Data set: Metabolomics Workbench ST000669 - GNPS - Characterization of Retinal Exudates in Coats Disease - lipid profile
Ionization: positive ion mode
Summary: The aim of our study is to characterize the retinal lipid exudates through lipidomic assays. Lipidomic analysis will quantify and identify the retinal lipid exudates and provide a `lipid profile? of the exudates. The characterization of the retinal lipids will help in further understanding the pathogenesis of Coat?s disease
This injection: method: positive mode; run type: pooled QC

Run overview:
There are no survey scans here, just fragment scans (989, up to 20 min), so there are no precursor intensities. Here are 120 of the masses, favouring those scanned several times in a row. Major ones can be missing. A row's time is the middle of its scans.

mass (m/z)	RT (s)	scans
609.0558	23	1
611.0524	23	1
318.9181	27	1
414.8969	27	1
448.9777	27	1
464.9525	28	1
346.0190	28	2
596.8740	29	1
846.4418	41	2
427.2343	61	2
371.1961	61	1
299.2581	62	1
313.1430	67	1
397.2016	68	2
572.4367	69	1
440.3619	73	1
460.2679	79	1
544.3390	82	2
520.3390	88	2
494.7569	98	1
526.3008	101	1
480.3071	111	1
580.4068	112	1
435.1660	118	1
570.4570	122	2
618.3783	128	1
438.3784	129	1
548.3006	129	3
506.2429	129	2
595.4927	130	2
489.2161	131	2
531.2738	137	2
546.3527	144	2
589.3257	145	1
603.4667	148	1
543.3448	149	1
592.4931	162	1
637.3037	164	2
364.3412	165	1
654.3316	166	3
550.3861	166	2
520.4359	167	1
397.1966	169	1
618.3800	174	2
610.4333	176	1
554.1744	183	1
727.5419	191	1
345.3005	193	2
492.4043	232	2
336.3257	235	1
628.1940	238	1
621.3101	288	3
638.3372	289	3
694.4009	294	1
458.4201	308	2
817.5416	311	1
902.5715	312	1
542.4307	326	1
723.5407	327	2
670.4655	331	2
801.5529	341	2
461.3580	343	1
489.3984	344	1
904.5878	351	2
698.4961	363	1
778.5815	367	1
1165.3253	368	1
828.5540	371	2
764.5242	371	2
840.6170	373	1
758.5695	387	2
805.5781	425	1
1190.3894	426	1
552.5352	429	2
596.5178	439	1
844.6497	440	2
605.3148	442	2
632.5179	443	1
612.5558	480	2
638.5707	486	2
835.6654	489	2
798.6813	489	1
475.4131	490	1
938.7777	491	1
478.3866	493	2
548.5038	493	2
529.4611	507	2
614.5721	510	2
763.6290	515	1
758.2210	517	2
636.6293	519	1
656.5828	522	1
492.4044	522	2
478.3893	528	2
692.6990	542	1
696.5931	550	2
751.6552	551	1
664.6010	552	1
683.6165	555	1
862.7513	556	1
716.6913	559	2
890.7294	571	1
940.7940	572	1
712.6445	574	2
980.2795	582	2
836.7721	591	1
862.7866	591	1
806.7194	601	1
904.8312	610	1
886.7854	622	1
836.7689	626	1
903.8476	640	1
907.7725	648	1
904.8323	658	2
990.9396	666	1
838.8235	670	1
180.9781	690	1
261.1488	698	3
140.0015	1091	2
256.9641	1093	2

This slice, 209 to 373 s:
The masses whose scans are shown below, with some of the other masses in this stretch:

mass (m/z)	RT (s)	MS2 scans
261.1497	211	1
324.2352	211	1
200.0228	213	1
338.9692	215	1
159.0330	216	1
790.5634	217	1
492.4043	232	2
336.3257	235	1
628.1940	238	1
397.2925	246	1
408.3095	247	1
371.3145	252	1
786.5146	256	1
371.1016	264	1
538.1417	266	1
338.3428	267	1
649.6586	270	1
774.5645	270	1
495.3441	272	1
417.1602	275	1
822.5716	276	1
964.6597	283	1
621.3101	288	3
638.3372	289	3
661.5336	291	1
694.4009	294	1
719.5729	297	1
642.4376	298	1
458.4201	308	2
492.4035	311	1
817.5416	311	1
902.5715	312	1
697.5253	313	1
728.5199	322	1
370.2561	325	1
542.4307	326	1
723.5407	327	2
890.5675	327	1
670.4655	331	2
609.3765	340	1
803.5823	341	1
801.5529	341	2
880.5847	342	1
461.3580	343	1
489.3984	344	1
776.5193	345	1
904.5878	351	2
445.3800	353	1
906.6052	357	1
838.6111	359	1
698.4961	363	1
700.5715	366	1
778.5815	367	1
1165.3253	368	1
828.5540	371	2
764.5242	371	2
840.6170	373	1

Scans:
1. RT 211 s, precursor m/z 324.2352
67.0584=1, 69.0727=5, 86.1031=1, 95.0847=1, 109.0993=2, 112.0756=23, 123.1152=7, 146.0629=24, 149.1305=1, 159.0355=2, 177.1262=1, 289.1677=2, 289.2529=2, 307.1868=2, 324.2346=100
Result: Formula candidates: C19H34NOS+ 0.39.

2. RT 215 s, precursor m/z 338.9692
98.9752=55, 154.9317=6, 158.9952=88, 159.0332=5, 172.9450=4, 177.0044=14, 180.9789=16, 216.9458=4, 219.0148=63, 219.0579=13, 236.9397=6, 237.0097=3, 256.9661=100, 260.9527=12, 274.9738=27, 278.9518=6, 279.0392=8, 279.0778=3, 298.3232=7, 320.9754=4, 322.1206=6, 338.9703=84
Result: Likely inorganic or metal-containing ion.

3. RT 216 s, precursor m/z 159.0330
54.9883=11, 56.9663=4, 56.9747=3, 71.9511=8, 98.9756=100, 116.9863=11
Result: Likely inorganic or metal-containing ion.

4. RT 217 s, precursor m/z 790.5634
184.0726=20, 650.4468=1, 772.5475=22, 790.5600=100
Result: Ion formula probably C42H81NO10P+.
Peaks: 184.0726 C5H15NO4P+; 772.5475 C42H79NO9P+; 790.5600 C42H81NO10P+ precursor

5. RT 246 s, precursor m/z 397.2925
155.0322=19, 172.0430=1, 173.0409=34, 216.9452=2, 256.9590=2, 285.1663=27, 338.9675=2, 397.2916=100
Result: Formula candidates: C21H42NaO5+ 0.11.

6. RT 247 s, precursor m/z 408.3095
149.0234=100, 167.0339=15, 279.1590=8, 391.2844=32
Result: C24H42NO4+; most likely C24H38O4 as [M+NH4]+. No structure assigned. Class: Benzene and substituted derivatives.
Peaks: 149.0234 C8H5O3+; 167.0339 C8H7O4+; 279.1590 C16H23O4+; 391.2844 C24H39O4+

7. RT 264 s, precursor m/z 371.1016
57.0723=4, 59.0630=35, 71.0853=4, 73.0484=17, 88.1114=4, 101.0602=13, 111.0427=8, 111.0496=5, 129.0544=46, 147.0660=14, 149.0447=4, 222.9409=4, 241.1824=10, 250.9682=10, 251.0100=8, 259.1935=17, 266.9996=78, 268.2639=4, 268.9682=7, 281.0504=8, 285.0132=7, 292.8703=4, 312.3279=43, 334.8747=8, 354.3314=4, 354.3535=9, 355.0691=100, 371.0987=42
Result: Likely siloxane background ion.

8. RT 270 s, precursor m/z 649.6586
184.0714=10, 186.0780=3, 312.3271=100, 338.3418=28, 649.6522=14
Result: Likely N-[1-(icosanoylamino)ethyl]icosanamide, CCCCCCCCCCCCCCCCCCCC(=O)NC(C)NC(=O)CCCCCCCCCCCCCCCCCCC or a close isomer (C42H84N2O2, [M+H]+).
Peaks: 312.3271 C20H42NO+; 338.3418 C22H44NO+

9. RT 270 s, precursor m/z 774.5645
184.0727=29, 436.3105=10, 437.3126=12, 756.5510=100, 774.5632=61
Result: A weak lead: PC 34:2;O, C42H80NO9P, [M+H]+. This scan alone may not settle the call.
Peaks: 184.0727 C5H15NO4P+; 756.5510 C42H79NO8P+; 774.5632 C42H81NO9P+ precursor

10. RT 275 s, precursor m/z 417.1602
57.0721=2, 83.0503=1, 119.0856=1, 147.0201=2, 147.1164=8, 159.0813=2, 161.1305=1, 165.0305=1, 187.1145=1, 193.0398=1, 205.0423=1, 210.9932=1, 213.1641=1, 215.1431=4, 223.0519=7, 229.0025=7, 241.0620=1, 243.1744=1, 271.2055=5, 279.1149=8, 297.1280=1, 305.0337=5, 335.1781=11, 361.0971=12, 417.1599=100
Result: Likely CC(C)(C)c1ccc(OP2OCC3(COP(O)OC3)CO2)c(C(C)(C)C)c1 (C19H30O6P2, [M+H]+).
Ranked candidates for C19H30O6P2 [M+H]+: CC(C)(C)c1ccc(OP2OCC3(COP(O)OC3)CO2)c(C(C)(C)C)c1 (0.79); something else (0.21)
Peaks: 119.0856 C9H11+; 147.0201 C5H8O3P+; 147.1164 C11H15+; 159.0813 C11H11O+; 193.0398 C3H15O5P2+; 213.1641 C16H21+; 215.1431 C15H19O+; 223.0519 C11H12O3P+; 229.0025 C5H11O6P2+ from *OP1OCC2(COP(O)OC2)CO1; 243.1744 C17H23O+; 279.1149 C15H20O3P+; 305.0337 C11H15O6P2+; 335.1781 C19H28O3P+; 361.0971 C15H23O6P2+; 417.1599 C19H31O6P2+ precursor

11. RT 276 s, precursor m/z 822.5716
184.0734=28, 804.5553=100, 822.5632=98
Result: C46H81NO9P+; most likely C46H80NO9P as [M+H]+. No structure assigned.
Peaks: 184.0734 C5H15NO4P+; 804.5553 C46H79NO8P+; 822.5632 C46H81NO9P+ precursor

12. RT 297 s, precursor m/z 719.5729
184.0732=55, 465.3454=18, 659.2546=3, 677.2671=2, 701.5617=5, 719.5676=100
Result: C39H80N2O7P+; most likely C39H79N2O7P as [M+H]+. No structure assigned. This scan alone may not settle the call.
Peaks: 184.0732 C5H15NO4P+; 465.3454 C23H50N2O5P+; 701.5617 C39H78N2O6P+; 719.5676 C39H80N2O7P+ precursor

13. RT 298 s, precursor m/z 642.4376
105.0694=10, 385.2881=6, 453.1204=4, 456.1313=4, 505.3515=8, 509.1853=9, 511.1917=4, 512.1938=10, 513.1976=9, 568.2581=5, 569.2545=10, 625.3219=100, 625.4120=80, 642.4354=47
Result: Precursor loses NH3 to 625.4120. Small ions: 105.0694 C8H9+.

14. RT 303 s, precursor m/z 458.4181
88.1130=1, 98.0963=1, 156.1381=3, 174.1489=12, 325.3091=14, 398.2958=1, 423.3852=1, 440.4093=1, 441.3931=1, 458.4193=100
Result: Ion formula probably C27H56NO4+. This scan alone may not settle the call.
Peaks: 88.1130 C5H14N+; 98.0963 C6H12N+; 156.1381 C9H18NO+; 174.1489 C9H20NO2+; 325.3091 C21H41O2+; 423.3852 C27H51O3+; 440.4093 C27H54NO3+; 441.3931 C27H53O4+; 458.4193 C27H56NO4+ precursor

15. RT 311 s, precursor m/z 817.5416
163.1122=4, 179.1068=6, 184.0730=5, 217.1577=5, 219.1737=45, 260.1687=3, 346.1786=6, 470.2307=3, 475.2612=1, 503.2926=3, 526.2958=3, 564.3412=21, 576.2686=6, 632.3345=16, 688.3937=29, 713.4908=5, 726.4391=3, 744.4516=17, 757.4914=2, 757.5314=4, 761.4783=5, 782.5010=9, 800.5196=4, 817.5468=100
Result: C48H73N4O7+; most likely C48H69N3O7 as [M+NH4]+. No structure assigned.
Ranked candidates for C48H69N3O7 [M+NH4]+: CC(C)(C)c1cc(Cn2c(=O)n(Cc3cc(C(C)(C)C)c(O)c(C(C)(C)C)c3)c(=O)n(C(O)c3cc(C(C)(C)C)c(O)c(C(C)(C)C)c3)c2=O)cc(C(C)(C)C)c1O (in silico) (0.12); CC(C)(C)c1cc(Cn2c(=O)n(Cc3cc(C(C)(C)C)c(O)c(C(C)(C)C)c3)c(=O)n(Cc3cc(C(C)(C)C)c(O)c(C(C)(C)CO)c3)c2=O)cc(C(C)(C)C)c1O (in silico) (0.04); something else (0.84)
Peaks: 163.1122 C11H15O+; 179.1068 C11H15O2+; 217.1577 C15H21O+; 219.1737 C15H23O+; 503.2926 C31H39N2O4+; 526.2958 C34H40NO4+; 564.3412 C33H46N3O5+; 576.2686 C32H38N3O7+; 632.3345 C36H46N3O7+; 688.3937 C40H54N3O7+; 713.4908 C45H65N2O5+; 800.5196 C48H70N3O7+; 817.5468 C48H73N4O7+ precursor

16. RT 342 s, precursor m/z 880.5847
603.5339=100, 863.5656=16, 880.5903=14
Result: C45H87NO13P+; most likely C45H83O13P as [M+NH4]+. No structure assigned.
Peaks: 603.5339 C39H71O4+; 863.5656 C45H84O13P+; 880.5903 C45H87NO13P+ precursor

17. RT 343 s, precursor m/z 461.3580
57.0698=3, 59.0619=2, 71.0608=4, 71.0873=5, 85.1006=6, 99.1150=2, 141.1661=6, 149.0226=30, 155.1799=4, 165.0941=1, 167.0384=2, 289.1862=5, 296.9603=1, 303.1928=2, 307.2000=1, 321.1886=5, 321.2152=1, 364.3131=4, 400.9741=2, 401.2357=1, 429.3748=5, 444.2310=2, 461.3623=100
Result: Small ions: 155.1799 C11H23+, 85.1006 C6H13+, 71.0608 C3H7N2+, 57.0698 C4H9+.

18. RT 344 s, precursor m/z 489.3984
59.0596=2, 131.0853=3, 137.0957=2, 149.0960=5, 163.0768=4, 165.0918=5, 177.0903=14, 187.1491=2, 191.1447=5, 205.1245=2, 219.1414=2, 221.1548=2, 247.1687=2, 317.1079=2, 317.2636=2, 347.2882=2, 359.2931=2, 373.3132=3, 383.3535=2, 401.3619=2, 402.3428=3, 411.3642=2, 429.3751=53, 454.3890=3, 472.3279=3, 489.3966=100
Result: Precursor loses C2H4O2 to 429.3751. Small ions: 131.0853 C10H11+. Formula candidates: C28H57O4S+ 0.12.

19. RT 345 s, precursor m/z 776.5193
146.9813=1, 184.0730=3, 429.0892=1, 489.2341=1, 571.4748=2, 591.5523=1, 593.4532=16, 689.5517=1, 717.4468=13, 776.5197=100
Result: A weak lead: PC 34:4, C42H76NO8P, [M+Na]+.
Peaks: 146.9813 C2H5NaO4P+; 717.4468 C39H67NaO8P+; 776.5197 C42H76NNaO8P+ precursor

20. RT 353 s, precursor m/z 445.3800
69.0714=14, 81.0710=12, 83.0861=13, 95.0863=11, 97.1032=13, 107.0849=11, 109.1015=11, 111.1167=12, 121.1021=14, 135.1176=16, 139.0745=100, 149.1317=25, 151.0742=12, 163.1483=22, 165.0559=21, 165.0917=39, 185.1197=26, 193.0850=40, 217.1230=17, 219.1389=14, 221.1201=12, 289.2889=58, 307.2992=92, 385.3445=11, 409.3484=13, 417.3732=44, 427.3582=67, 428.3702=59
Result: Small ions: 163.1483 C12H19+, 149.1317 C11H17+, 135.1176 C10H15+, 121.1021 C9H13+, 111.1167 C8H15+, 109.1015 C8H13+, 107.0849 C8H11+, 95.0863 C7H11+, 83.0861 C6H11+.

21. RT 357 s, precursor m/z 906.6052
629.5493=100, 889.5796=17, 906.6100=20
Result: C47H89NO13P+; most likely C47H85O13P as [M+NH4]+. No structure assigned.
Peaks: 629.5493 C41H73O4+; 889.5796 C47H86O13P+; 906.6100 C47H89NO13P+ precursor

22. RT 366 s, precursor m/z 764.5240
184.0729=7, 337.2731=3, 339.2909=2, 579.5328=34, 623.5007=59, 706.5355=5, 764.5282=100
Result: Ion formula probably C43H75NO8P+. This scan alone may not settle the call.

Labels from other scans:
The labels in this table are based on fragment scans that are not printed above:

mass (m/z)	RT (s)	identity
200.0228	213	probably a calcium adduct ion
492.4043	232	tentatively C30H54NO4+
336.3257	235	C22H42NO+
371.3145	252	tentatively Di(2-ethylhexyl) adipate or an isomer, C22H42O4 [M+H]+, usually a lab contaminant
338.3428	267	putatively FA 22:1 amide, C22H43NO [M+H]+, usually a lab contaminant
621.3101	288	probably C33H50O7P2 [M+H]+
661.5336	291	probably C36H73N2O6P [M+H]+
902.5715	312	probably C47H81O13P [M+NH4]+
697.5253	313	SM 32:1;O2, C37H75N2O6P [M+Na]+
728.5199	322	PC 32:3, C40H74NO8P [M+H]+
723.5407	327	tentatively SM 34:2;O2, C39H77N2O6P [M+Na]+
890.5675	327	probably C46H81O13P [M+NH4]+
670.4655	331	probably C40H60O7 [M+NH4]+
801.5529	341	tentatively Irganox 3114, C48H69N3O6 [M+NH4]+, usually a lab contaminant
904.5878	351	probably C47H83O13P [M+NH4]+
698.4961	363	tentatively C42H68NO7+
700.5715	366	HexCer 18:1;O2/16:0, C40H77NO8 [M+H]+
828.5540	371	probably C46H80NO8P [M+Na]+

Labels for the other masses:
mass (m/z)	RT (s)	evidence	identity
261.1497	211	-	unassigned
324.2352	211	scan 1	unassigned
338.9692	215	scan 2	probably an inorganic or metal-containing ion
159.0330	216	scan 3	probably an inorganic or metal-containing ion
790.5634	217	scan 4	tentatively C42H81NO10P+
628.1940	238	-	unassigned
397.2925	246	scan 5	unassigned
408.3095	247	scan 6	probably C24H38O4 [M+NH4]+
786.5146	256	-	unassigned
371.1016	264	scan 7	probably a siloxane background ion
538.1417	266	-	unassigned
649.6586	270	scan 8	likely N-[1-(icosanoylamino)ethyl]icosanamide or an isomer, C42H84N2O2 [M+H]+
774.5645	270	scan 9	tentatively PC 34:2;O, C42H80NO9P [M+H]+
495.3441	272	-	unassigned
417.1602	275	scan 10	likely CC(C)(C)c1ccc(OP2OCC3(COP(O)OC3)CO2)c(C(C)(C)C)c1, C19H30O6P2 [M+H]+, usually a lab contaminant
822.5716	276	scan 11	probably C46H80NO9P [M+H]+
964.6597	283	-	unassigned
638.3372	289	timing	probably [M+NH4]+ of the molecule that gives 621.3101 (C33H50O7P2)
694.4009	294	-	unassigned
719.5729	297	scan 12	probably C39H79N2O7P [M+H]+
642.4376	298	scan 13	unassigned
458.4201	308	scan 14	tentatively C27H56NO4+
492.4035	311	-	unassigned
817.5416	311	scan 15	probably C48H69N3O7 [M+NH4]+
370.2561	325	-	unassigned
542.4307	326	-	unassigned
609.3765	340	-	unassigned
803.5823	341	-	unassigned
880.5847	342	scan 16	probably C45H83O13P [M+NH4]+
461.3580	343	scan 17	unassigned
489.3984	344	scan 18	unassigned
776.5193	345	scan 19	tentatively PC 34:4, C42H76NO8P [M+Na]+
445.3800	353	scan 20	unassigned
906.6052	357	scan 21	probably C47H85O13P [M+NH4]+
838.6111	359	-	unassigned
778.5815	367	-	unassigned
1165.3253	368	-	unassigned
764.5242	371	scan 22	tentatively C43H75NO8P+
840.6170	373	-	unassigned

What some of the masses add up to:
- At 288 s, 2 masses probably come from one molecule, C33H50O7P2: 621.3101 [M+H]+ and 638.3372 [M+NH4]+.